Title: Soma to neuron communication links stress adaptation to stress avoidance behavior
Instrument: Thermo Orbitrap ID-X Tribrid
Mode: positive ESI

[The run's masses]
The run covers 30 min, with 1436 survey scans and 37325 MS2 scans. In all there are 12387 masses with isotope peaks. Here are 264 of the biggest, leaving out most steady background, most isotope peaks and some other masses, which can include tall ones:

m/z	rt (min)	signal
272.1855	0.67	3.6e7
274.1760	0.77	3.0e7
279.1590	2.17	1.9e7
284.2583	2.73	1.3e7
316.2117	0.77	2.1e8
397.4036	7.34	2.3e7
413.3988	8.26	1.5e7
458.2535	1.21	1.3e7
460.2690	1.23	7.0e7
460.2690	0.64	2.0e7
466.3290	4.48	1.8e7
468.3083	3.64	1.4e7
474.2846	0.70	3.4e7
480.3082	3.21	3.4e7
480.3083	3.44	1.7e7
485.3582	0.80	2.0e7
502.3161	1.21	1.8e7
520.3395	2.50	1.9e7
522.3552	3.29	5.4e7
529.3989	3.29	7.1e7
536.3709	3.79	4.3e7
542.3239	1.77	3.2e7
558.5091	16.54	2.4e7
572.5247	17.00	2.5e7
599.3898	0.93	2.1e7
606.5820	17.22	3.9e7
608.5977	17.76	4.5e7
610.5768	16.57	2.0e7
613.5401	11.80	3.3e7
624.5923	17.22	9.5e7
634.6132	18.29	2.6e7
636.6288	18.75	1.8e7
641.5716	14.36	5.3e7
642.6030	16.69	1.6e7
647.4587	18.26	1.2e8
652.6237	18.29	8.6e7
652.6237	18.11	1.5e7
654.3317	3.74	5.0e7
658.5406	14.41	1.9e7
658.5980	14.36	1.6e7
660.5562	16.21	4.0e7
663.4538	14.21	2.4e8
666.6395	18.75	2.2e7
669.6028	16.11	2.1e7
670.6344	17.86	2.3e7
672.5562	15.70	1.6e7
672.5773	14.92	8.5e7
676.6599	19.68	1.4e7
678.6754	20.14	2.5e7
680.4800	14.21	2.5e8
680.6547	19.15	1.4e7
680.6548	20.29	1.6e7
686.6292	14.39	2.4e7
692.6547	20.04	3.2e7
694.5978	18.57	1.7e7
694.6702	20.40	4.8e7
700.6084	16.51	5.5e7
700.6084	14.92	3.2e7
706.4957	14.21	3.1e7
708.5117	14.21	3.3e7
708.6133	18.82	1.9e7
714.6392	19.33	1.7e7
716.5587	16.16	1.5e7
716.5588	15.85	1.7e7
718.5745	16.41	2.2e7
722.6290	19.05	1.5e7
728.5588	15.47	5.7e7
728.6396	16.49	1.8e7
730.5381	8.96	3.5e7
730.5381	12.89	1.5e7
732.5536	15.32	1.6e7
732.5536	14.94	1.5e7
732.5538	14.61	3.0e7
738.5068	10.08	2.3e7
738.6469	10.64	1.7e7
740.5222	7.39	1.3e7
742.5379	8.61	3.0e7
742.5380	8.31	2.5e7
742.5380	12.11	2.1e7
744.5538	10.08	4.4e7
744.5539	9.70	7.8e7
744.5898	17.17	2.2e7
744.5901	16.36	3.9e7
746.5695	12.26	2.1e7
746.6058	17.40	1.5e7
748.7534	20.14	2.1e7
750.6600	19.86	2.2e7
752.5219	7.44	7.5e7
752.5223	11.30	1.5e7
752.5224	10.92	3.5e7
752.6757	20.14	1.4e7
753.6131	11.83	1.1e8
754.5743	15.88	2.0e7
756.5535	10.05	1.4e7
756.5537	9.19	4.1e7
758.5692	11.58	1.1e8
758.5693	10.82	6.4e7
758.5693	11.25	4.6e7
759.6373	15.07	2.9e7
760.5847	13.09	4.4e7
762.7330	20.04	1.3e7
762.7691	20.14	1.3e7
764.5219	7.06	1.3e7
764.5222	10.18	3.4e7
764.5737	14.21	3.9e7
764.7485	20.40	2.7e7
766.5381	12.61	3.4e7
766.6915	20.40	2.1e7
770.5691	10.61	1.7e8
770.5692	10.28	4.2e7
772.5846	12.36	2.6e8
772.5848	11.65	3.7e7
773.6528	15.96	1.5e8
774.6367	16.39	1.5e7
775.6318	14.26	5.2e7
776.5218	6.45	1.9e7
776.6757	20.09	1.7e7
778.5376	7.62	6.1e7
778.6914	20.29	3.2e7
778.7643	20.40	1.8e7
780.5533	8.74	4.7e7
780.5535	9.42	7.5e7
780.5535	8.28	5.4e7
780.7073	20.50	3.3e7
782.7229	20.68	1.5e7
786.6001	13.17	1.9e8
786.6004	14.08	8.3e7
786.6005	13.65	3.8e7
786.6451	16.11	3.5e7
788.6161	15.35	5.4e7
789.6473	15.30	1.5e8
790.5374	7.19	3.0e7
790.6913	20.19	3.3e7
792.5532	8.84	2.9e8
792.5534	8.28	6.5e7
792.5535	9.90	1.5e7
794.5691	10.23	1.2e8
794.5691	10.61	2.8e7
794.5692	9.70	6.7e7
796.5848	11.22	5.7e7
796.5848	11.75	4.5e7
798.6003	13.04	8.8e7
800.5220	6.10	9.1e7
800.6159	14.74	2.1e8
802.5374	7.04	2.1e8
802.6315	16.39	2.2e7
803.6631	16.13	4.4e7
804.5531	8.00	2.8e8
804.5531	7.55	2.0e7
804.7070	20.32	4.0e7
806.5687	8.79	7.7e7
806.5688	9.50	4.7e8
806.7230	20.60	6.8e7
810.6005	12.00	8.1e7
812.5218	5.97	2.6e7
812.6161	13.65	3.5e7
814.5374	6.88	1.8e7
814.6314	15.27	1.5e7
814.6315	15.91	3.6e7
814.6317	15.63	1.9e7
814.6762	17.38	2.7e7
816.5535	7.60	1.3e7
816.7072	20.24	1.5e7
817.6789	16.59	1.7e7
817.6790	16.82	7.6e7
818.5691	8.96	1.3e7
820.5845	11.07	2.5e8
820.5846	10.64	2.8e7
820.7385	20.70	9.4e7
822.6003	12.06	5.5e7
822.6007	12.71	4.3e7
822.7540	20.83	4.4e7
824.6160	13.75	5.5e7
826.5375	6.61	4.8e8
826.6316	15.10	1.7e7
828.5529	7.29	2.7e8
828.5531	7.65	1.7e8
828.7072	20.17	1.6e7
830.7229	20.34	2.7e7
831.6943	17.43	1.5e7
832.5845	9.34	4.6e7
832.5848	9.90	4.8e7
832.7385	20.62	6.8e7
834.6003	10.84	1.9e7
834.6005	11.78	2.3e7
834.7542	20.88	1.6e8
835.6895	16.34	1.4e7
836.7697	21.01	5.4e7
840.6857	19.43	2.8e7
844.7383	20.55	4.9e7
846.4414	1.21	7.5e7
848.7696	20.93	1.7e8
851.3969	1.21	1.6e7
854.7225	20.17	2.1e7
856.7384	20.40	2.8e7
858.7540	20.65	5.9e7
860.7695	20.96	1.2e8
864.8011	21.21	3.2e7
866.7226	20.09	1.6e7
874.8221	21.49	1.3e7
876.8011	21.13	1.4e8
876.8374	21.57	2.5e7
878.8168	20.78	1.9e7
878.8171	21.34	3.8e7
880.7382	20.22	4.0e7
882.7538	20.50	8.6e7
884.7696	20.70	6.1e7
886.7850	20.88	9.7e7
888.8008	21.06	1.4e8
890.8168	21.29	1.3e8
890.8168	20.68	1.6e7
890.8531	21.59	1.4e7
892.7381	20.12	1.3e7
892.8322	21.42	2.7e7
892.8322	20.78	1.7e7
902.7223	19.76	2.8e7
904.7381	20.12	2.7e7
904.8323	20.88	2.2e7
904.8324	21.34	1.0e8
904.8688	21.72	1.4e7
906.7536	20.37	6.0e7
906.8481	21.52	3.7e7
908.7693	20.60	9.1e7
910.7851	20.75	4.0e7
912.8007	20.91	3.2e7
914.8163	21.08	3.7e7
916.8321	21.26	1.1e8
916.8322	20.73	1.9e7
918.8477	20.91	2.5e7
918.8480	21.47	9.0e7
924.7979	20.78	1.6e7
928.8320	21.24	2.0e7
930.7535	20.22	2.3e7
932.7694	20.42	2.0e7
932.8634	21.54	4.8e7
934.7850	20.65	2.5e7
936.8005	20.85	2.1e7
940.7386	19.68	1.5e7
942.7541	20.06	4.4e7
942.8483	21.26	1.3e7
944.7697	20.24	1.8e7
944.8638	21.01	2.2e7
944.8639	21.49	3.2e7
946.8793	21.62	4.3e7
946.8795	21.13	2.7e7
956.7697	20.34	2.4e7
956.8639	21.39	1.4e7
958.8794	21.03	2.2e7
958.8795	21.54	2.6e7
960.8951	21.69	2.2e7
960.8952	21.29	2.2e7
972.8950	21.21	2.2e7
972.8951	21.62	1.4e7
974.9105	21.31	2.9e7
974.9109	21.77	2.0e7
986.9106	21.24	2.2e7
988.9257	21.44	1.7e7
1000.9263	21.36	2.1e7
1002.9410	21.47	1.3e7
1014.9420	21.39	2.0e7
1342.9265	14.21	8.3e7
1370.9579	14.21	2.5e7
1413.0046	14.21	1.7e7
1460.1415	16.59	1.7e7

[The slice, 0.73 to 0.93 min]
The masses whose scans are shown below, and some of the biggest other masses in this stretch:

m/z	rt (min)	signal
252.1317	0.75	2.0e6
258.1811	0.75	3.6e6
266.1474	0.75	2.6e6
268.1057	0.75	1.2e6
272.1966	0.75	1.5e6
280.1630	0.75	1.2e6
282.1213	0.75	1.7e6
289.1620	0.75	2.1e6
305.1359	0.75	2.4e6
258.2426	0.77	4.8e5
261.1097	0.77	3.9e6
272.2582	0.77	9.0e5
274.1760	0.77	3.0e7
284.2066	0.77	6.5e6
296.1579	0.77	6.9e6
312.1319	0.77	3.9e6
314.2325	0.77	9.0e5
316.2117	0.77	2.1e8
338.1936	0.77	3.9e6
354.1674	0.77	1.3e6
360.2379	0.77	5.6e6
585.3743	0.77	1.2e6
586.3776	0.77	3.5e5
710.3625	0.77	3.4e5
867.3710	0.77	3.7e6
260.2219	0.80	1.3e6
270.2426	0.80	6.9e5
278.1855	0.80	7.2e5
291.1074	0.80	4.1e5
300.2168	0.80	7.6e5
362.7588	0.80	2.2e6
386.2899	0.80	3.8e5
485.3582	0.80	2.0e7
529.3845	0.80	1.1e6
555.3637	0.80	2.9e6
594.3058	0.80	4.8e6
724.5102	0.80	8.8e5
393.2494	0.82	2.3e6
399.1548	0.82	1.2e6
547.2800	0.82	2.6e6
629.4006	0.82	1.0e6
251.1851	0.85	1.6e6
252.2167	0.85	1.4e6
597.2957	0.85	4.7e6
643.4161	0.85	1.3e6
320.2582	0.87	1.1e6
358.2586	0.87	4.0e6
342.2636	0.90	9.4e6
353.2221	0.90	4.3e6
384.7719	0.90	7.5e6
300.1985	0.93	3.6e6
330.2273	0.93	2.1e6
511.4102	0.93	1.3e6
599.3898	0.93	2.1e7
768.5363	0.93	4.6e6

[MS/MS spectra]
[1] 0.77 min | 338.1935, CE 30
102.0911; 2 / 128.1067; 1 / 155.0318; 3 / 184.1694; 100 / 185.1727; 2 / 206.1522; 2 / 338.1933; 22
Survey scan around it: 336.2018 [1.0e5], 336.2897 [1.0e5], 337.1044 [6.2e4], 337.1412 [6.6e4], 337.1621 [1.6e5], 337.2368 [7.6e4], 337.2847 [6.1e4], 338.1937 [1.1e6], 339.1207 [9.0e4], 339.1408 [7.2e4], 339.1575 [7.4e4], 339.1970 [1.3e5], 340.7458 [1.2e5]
[M+Na]+ of C16H29NO5; a weak lead is COC(=O)CCC(=O)OCCN1C(C)(C)CC(O)CC1(C)C or something close to it. Another ion of the same compound would help confirm this.
Peaks: 184.1694 = C11H22NO+; 338.1933 = C16H29NNaO5+ (precursor)

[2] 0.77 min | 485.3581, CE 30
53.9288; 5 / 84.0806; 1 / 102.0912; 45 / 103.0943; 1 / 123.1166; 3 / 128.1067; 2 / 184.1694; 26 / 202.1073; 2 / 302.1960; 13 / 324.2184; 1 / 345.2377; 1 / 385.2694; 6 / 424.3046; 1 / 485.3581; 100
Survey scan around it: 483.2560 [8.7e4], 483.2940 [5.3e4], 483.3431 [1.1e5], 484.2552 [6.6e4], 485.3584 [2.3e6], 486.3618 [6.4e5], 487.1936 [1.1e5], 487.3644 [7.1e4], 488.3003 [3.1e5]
Composition C26H49N2O6+; not identified further. Class: Piperidines.
Peaks: 102.0912 = C5H12NO+; 123.1166 = C9H15+; 128.1067 = C7H14NO+; 184.1694 = C11H22NO+; 302.1960 = C15H28NO5+; 385.2694 = C20H37N2O5+; 485.3581 = C26H49N2O6+ (precursor)

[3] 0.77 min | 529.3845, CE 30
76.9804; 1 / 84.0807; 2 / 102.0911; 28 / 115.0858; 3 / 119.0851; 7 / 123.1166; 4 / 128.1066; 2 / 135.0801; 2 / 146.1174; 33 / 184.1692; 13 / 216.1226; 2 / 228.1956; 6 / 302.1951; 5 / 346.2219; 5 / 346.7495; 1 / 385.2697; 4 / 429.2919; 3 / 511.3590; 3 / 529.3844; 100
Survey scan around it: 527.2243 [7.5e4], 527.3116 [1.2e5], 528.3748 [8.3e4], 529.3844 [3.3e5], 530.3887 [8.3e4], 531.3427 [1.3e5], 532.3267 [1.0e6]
Composition C28H53N2O7+; not identified further.
Peaks: 84.0807 = C5H10N+; 102.0911 = C5H12NO+; 115.0858 = C5H11N2O+; 119.0851 = C9H11+; 123.1166 = C9H15+; 128.1066 = C7H14NO+; 135.0801 = C9H11O+; 146.1174 = C7H16NO2+; 184.1692 = C11H22NO+; 216.1226 = C10H18NO4+; 228.1956 = C13H26NO2+; 302.1951 = C15H28NO5+; 346.2219 = C17H32NO6+; 385.2697 = C20H37N2O5+; 529.3844 = C28H53N2O7+ (precursor)

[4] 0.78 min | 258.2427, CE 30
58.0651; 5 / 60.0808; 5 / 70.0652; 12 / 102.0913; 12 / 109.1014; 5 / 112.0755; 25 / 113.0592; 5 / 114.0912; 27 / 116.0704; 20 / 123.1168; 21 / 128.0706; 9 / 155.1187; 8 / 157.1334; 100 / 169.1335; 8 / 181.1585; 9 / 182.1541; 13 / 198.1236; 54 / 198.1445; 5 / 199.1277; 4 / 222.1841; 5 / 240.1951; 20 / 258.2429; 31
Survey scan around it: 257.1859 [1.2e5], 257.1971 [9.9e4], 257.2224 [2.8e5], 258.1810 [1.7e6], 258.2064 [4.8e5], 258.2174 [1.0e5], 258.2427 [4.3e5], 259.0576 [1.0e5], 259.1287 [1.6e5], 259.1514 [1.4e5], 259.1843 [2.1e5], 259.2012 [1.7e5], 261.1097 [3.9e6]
Ion formula probably C15H32NO2+. This scan alone may not settle the call. The spectrum may be mixed.

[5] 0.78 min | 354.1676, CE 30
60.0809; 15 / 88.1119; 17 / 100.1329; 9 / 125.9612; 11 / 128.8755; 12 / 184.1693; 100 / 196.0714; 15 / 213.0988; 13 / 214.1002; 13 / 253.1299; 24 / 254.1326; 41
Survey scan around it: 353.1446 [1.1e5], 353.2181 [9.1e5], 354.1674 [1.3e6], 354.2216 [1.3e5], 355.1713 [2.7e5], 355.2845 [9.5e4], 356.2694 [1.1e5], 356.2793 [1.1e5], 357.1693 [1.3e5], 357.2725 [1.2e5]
Appears at about the same time as scan 1, and together they fit one molecule, C16H29NO5, as [M+Na]+ there and [M+K]+ here. That would make the ion C16H29KNO5+.
Peaks: 60.0809 = C3H10N+; 88.1119 = C5H14N+; 184.1693 = C11H22NO+; 213.0988 = C10H15NO4+•

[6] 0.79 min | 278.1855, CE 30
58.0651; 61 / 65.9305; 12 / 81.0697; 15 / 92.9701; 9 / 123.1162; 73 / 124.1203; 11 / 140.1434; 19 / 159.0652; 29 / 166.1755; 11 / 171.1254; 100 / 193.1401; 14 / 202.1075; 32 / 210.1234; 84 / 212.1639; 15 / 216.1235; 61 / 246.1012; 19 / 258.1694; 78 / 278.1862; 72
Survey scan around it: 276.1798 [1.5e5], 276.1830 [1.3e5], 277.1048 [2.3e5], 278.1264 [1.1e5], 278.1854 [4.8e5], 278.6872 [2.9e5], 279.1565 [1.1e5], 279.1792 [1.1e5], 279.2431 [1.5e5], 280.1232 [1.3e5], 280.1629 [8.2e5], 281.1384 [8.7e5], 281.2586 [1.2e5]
Losses from the precursor: C5H8 to 210.1234. Fragments with one fitting formula: 140.1434 C9H18N+, 123.1162 C9H15+, 81.0697 C6H9+, 58.0651 C3H8N+. No confident formula. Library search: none.

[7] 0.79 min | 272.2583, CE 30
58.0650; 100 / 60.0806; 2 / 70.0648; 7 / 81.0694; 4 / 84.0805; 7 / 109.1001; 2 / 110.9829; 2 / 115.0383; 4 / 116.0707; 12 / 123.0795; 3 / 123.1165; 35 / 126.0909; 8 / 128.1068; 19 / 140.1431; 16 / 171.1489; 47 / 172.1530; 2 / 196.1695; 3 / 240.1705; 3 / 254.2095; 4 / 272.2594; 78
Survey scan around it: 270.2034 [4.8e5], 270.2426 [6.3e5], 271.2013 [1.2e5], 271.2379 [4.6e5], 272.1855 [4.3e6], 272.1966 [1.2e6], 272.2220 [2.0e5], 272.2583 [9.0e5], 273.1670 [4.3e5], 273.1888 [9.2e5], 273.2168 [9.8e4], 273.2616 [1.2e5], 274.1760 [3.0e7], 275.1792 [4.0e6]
Ion C16H34NO2+, likely [M+H]+ of C16H33NO2; structure open. The spectrum may be mixed.
Peaks: 58.0650 = C3H8N+; 70.0648 = C4H8N+; 84.0805 = C5H10N+; 116.0707 = C5H10NO2+; 123.1165 = C9H15+; 126.0909 = C7H12NO+; 128.1068 = C7H14NO+; 140.1431 = C9H18N+; 272.2594 = C16H34NO2+ (precursor)

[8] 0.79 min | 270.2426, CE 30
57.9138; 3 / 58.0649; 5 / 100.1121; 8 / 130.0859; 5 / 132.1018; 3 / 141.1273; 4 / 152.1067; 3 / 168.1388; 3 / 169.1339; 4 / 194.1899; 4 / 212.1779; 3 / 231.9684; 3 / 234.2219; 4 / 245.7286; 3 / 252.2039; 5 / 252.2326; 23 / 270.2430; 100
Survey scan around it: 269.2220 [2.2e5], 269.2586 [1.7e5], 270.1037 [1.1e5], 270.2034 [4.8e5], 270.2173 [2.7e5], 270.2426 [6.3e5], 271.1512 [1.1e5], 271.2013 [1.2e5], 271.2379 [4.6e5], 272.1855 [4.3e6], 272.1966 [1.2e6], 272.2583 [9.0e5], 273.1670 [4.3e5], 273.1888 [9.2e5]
Ion C16H32NO2+, likely [M+H]+ of C16H31NO2; structure open. The spectrum may be mixed.
Peaks: 58.0649 = C3H8N+; 100.1121 = C6H14N+; 130.0859 = C6H12NO2+; 132.1018 = C6H14NO2+; 141.1273 = C9H17O+; 168.1388 = C10H18NO+; 194.1899 = C13H24N+ (loss of C3H8O2); 234.2219 = C16H28N+ (loss of 2 H2O); 252.2326 = C16H30NO+ (loss of H2O); 270.2430 = C16H32NO2+ (precursor)

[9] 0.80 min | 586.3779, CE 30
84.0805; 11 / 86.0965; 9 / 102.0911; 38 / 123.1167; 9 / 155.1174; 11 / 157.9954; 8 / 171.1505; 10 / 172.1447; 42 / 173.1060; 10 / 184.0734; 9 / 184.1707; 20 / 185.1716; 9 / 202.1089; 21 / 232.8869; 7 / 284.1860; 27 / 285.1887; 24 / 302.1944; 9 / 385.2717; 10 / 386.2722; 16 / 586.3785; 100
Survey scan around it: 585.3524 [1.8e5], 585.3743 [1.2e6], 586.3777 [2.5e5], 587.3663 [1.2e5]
Fragments with one fitting formula: 155.1174 C8H15N2O+, 123.1167 C9H15+, 102.0911 C5H12NO+, 86.0965 C5H12N+, 84.0805 C5H10N+. Possible markers: 84.0805 (lysine or pipecolate immonium). No confident formula. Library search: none.

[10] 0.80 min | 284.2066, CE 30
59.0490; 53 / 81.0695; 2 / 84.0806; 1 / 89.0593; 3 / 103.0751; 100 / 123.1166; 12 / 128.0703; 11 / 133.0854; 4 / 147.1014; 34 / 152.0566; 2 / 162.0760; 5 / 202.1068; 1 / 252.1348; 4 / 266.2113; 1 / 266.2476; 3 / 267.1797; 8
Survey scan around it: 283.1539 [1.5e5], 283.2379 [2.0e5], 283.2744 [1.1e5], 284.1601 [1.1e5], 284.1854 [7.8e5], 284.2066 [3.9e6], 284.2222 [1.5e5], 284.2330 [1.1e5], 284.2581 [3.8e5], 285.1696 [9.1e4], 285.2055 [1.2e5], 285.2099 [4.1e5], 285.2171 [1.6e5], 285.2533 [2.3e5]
[M+NH4]+ of C12H26O6, probably 2,5,8,11,14,17-Hexaoxaoctadecane, COCCOCCOCCOCCOCCOC. Class: Organooxygen compounds.
Structure candidates for C12H26O6 [M+NH4]+, most likely first: 84% 2,5,8,11,14,17-Hexaoxaoctadecane, COCCOCCOCCOCCOCCOC; 16% something else
Peaks: 59.0490 = C3H7O+; 103.0751 = C5H11O2+; 123.1166 = C9H15+; 147.1014 = C7H15O3+; 267.1797 = C12H27O6+ (loss of NH3)

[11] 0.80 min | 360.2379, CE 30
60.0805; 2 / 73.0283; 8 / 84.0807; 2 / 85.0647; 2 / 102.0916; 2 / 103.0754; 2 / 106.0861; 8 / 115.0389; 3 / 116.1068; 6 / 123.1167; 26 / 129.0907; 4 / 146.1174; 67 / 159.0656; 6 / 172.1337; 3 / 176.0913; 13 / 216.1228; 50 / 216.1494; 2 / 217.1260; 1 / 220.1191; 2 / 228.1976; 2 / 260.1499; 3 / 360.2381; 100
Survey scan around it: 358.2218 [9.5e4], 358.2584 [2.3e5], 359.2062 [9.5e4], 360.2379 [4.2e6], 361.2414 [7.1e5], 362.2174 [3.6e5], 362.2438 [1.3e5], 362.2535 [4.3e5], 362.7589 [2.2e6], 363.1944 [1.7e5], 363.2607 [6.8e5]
Ion C18H34NO6+, likely [M+H]+ of C18H33NO6; structure open.
Structure candidates for C18H33NO6 [M+H]+, most likely first: 34% COC(=O)CCC(=O)OC1CC(C)(C)N(OCC(C)(C)O)C(C)(C)C1; 11% CC(C)(O)CON1C(C)(C)CC(OC(=O)CCCC(=O)O)CC1(C)C; 55% something else
Peaks: 73.0283 = C3H5O2+; 106.0861 = C4H12NO2+; 115.0389 = C5H7O3+; 116.1068 = C6H14NO+; 123.1167 = C9H15+; 129.0907 = C7H13O2+; 146.1174 = C7H16NO2+; 159.0656 = C7H11O4+; 176.0913 = C7H14NO4+; 216.1228 = C10H18NO4+; 360.2381 = C18H34NO6+ (precursor)

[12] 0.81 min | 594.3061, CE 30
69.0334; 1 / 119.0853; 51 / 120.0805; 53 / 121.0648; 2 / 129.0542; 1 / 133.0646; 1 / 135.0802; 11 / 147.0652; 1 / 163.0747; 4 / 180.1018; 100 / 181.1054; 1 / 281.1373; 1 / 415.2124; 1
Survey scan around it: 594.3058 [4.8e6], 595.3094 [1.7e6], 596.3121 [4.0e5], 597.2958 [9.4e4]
Candidate ion formulas, none certain: C34H44NO8+, score 0.86. Top candidate: [M+H]+ of C34H43NO8. Assuming C34H44NO8+: peaks explained: 180.1018 C10H14NO2+, 135.0802 C9H11O+, 120.0805 C8H10N+, 119.0853 C9H11+. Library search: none.

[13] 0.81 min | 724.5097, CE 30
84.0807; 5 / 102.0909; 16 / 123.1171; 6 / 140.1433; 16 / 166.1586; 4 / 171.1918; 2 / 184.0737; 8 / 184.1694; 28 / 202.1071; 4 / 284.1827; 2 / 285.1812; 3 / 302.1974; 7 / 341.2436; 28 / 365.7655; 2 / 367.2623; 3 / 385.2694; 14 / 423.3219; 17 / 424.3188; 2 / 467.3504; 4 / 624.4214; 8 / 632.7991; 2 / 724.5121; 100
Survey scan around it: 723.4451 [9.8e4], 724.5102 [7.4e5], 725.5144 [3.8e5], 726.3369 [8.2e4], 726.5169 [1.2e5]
Fragments with one fitting formula: 166.1586 C11H20N+, 140.1433 C9H18N+, 102.0909 C5H12NO+, 84.0807 C5H10N+. Possible markers: 84.0807 (lysine or pipecolate immonium). No confident formula. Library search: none.

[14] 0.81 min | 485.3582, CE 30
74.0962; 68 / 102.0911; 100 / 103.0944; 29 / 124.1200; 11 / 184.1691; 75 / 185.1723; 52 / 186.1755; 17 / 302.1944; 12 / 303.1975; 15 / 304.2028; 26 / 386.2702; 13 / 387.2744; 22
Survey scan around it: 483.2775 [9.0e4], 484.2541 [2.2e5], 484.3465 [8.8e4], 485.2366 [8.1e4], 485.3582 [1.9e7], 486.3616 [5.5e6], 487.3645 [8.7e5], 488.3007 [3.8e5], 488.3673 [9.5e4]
Ion formula probably C26H49N2O6+.
Structure candidates for C26H48N2O6 [M+H]+, most likely first: 11% CC1(C)CC(OC(=O)CCC(=O)OC2CC(C)(C)N(CCO)C(C)(C)C2)CC(C)(C)N1CCO; 89% something else
Peaks: 74.0962 = C4H12N+; 102.0911 = C5H12NO+; 184.1691 = C11H22NO+; 387.2744 = C21H39O6+ (loss of C5H10N2)

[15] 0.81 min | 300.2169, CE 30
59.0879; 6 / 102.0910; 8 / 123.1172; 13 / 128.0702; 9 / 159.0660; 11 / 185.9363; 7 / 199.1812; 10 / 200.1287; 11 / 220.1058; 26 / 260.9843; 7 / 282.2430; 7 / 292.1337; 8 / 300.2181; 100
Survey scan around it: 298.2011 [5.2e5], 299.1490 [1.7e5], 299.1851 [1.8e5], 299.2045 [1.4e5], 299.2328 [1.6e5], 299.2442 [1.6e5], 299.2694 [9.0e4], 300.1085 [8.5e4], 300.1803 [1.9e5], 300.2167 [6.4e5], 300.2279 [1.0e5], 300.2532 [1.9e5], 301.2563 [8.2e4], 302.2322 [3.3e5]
Ion formula probably C16H30NO4+. Another ion of the same compound would help confirm this.

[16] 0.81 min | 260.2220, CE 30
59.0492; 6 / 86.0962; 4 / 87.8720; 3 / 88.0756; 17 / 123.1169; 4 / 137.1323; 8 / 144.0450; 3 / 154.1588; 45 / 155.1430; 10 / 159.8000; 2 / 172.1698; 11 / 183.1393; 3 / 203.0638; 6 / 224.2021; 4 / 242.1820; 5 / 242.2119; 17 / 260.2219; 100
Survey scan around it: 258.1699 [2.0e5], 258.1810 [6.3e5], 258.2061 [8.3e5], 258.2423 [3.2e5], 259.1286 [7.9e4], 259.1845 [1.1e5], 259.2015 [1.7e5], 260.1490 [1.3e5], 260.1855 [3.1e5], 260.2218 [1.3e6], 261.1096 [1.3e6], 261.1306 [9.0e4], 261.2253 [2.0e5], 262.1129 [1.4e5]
Ion C14H30NO3+, likely [M+H]+ of C14H29NO3; structure open.
Peaks: 59.0492 = C3H7O+; 86.0962 = C5H12N+; 88.0756 = C4H10NO+; 123.1169 = C9H15+; 137.1323 = C10H17+; 154.1588 = C10H20N+; 155.1430 = C10H19O+; 172.1698 = C10H22NO+ (loss of C4H8O2); 242.2119 = C14H28NO2+ (loss of H2O); 260.2219 = C14H30NO3+ (precursor)

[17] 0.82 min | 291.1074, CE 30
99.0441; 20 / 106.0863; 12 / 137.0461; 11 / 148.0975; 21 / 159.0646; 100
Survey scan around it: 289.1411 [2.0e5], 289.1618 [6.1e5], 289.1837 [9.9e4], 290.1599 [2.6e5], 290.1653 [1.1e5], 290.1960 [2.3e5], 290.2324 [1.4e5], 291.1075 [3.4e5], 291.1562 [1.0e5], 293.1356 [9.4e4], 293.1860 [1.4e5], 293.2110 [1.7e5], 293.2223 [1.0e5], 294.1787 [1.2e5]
Composition C12H19O8+; not identified further. This scan alone may not settle the call.
Peaks: 99.0441 = C5H7O2+; 159.0646 = C7H11O4+

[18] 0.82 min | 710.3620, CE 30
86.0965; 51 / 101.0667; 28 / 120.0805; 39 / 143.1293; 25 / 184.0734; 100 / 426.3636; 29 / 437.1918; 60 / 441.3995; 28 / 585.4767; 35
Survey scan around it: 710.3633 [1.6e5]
Fragments with one fitting formula: 143.1293 C6H15N4+, 120.0805 C8H10N+, 86.0965 C5H12N+. Possible markers: 120.0805 (phenylalanine immonium). No confident formula. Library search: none.

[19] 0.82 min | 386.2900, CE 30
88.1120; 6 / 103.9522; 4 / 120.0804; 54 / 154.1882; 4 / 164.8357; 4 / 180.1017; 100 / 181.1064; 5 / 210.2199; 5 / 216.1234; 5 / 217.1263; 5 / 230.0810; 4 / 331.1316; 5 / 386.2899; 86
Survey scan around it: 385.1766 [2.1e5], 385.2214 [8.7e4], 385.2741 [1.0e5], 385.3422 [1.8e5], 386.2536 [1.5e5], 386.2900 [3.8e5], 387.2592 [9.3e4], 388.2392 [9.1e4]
Ion formula probably C21H40NO5+.
Peaks: 88.1120 = C5H14N+; 120.0804 = C8H10N+; 180.1017 = C10H14NO2+; 216.1234 = C10H18NO4+; 386.2899 = C21H40NO5+ (precursor)

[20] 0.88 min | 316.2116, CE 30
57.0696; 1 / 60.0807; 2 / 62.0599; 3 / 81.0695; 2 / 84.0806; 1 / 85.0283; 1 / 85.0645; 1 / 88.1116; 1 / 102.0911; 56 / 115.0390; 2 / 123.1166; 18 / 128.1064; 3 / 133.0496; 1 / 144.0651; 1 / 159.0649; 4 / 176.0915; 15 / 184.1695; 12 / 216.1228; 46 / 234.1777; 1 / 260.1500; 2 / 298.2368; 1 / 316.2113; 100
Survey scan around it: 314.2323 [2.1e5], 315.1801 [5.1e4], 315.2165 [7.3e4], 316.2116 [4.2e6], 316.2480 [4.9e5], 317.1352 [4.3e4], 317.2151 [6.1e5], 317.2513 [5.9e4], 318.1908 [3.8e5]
Comes out with scan 1, and the two masses fit one molecule, C16H29NO5, as [M+Na]+ there and [M+H]+ here. [M+H]+ of C16H29NO5; a weak lead is COC(=O)CCC(=O)OCCN1C(C)(C)CC(O)CC1(C)C or something close to it.
Structure candidates for C16H29NO5 [M+H]+, most likely first: 33% COC(=O)CCC(=O)OCCN1C(C)(C)CC(O)CC1(C)C; 13% C=C(CC(=O)OC)OOCCN1C(C)(C)CC(O)CC1(C)C; 4% CC1(C)CC(O)CC(C)(C)N1CCOC(=O)CCCC(=O)O (in silico); 50% something else
Peaks: 60.0807 = C3H10N+; 62.0599 = C2H8NO+; 102.0911 = C5H12NO+; 123.1166 = C9H15+; 128.1064 = C7H14NO+; 159.0649 = C7H11O4+; 176.0915 = C7H14NO4+; 184.1695 = C11H22NO+; 216.1228 = C10H18NO4+; 316.2113 = C16H30NO5+ (precursor)

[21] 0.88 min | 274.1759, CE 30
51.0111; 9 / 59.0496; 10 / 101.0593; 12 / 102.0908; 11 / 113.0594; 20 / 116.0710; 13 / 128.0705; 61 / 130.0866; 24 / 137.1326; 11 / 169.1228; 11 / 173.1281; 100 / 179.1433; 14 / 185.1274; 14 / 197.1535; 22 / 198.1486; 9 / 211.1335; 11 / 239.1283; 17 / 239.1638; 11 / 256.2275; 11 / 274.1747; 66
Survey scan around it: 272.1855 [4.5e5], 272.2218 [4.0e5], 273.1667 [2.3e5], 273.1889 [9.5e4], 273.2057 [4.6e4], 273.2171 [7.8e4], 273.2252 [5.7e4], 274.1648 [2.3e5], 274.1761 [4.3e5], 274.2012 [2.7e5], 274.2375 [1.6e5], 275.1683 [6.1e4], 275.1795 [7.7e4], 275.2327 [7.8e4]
Ion formula probably C12H24N3O4+. This scan alone may not settle the call. The spectrum may be mixed.
Peaks: 59.0496 = C3H7O+; 101.0593 = C5H9O2+; 102.0908 = C5H12NO+; 113.0594 = C6H9O2+; 116.0710 = C5H10NO2+; 128.0705 = C6H10NO2+; 130.0866 = C6H12NO2+; 137.1326 = C10H17+; 169.1228 = C10H17O2+; 173.1281 = C8H17N2O2+; 185.1274 = C9H17N2O2+ (loss of C3H7NO2); 198.1486 = C11H20NO2+ (loss of CH4N2O2); 274.1747 = C12H24N3O4+ (precursor)

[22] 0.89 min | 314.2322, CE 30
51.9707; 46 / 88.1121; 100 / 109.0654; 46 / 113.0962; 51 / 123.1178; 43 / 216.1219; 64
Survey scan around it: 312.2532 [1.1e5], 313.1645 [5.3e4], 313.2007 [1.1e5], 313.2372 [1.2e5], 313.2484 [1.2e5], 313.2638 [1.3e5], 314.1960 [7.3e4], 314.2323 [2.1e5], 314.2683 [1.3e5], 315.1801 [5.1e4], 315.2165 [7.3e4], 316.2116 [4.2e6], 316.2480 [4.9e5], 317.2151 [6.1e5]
Ion formula probably C17H32NO4+.
Peaks: 88.1121 = C5H14N+; 109.0654 = C7H9O+; 113.0962 = C7H13O+; 216.1219 = C10H18NO4+ (loss of C7H14)

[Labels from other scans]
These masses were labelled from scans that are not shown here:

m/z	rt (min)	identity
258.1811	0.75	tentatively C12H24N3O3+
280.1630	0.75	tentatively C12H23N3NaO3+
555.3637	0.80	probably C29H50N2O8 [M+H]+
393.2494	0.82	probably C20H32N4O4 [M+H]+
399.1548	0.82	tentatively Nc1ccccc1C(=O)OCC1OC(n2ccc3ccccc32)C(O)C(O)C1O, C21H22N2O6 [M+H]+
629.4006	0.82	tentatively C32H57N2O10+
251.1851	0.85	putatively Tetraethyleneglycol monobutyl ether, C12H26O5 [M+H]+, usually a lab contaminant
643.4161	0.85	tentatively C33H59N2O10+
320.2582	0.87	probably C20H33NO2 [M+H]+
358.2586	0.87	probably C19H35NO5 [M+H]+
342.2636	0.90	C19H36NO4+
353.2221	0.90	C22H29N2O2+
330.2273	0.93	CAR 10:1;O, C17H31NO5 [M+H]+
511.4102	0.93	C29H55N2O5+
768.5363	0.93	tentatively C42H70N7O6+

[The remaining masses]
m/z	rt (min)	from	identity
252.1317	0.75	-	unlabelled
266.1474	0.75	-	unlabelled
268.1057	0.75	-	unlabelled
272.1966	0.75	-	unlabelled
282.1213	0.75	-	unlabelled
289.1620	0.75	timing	probably [M+Na]+ of the molecule that gives 284.2066 (likely 2,5,8,11,14,17-Hexaoxaoctadecane), usually a lab contaminant
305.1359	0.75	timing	probably [M+K]+ of the molecule that gives 284.2066 (likely 2,5,8,11,14,17-Hexaoxaoctadecane), usually a lab contaminant
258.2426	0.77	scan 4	tentatively C15H32NO2+ (the spectrum may be mixed)
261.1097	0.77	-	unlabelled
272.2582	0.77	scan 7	probably C16H33NO2 [M+H]+ (the spectrum may be mixed)
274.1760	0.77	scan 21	tentatively C12H24N3O4+ (the spectrum may be mixed), which with 296.1579 and 312.1319 fits [M+H]+ of C12H23N3O4
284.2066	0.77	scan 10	likely 2,5,8,11,14,17-Hexaoxaoctadecane, C12H26O6 [M+NH4]+, usually a lab contaminant
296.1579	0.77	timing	probably [M+Na]+ of the molecule that gives 274.1760 (tentatively C12H23N3O4)
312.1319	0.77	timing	probably [M+K]+ of the molecule that gives 274.1760 (tentatively C12H23N3O4)
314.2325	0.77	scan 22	tentatively C17H32NO4+
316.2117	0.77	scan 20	tentatively COC(=O)CCC(=O)OCCN1C(C)(C)CC(O)CC1(C)C or an isomer, C16H29NO5 [M+H]+, usually a lab contaminant
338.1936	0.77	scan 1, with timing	probably [M+Na]+ of the molecule that gives 316.2117 (tentatively COC(=O)CCC(=O)OCCN1C(C)(C)CC(O)CC1(C)C or an isomer), usually a lab contaminant
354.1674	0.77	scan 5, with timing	probably [M+K]+ of the molecule that gives 316.2117 (tentatively COC(=O)CCC(=O)OCCN1C(C)(C)CC(O)CC1(C)C or an isomer), usually a lab contaminant
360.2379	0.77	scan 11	probably C18H33NO6 [M+H]+
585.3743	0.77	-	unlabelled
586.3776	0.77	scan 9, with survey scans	probably an isotope peak of 585.3743
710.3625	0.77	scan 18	unlabelled
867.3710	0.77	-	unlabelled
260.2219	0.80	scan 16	probably C14H29NO3 [M+H]+
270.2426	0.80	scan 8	probably C16H31NO2 [M+H]+ (the spectrum may be mixed)
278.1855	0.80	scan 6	unlabelled
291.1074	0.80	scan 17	probably C12H19O8+
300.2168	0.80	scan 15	tentatively C16H30NO4+
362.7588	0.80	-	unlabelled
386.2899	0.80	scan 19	tentatively C21H40NO5+
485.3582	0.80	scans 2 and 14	C26H49N2O6+
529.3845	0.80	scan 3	C28H53N2O7+
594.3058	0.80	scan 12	unlabelled
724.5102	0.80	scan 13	unlabelled
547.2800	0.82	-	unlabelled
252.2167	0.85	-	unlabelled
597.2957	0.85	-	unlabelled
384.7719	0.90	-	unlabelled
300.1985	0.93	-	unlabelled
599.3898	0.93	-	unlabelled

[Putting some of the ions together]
- At 0.77 min, 3 masses probably come from one molecule, likely 2,5,8,11,14,17-Hexaoxaoctadecane (C12H26O6), usually a lab contaminant: 284.2066 [M+NH4]+, 289.1620 [M+Na]+ and 305.1359 [M+K]+.
- At 0.77 min, 3 masses probably come from one molecule, tentatively COC(=O)CCC(=O)OCCN1C(C)(C)CC(O)CC1(C)C or an isomer (C16H29NO5), usually a lab contaminant: 316.2117 [M+H]+, 338.1936 [M+Na]+ and 354.1674 [M+K]+.
- At 0.77 min, 3 masses probably come from one molecule, C12H23N3O4: 274.1760 [M+H]+, 296.1579 [M+Na]+ and 312.1319 [M+K]+.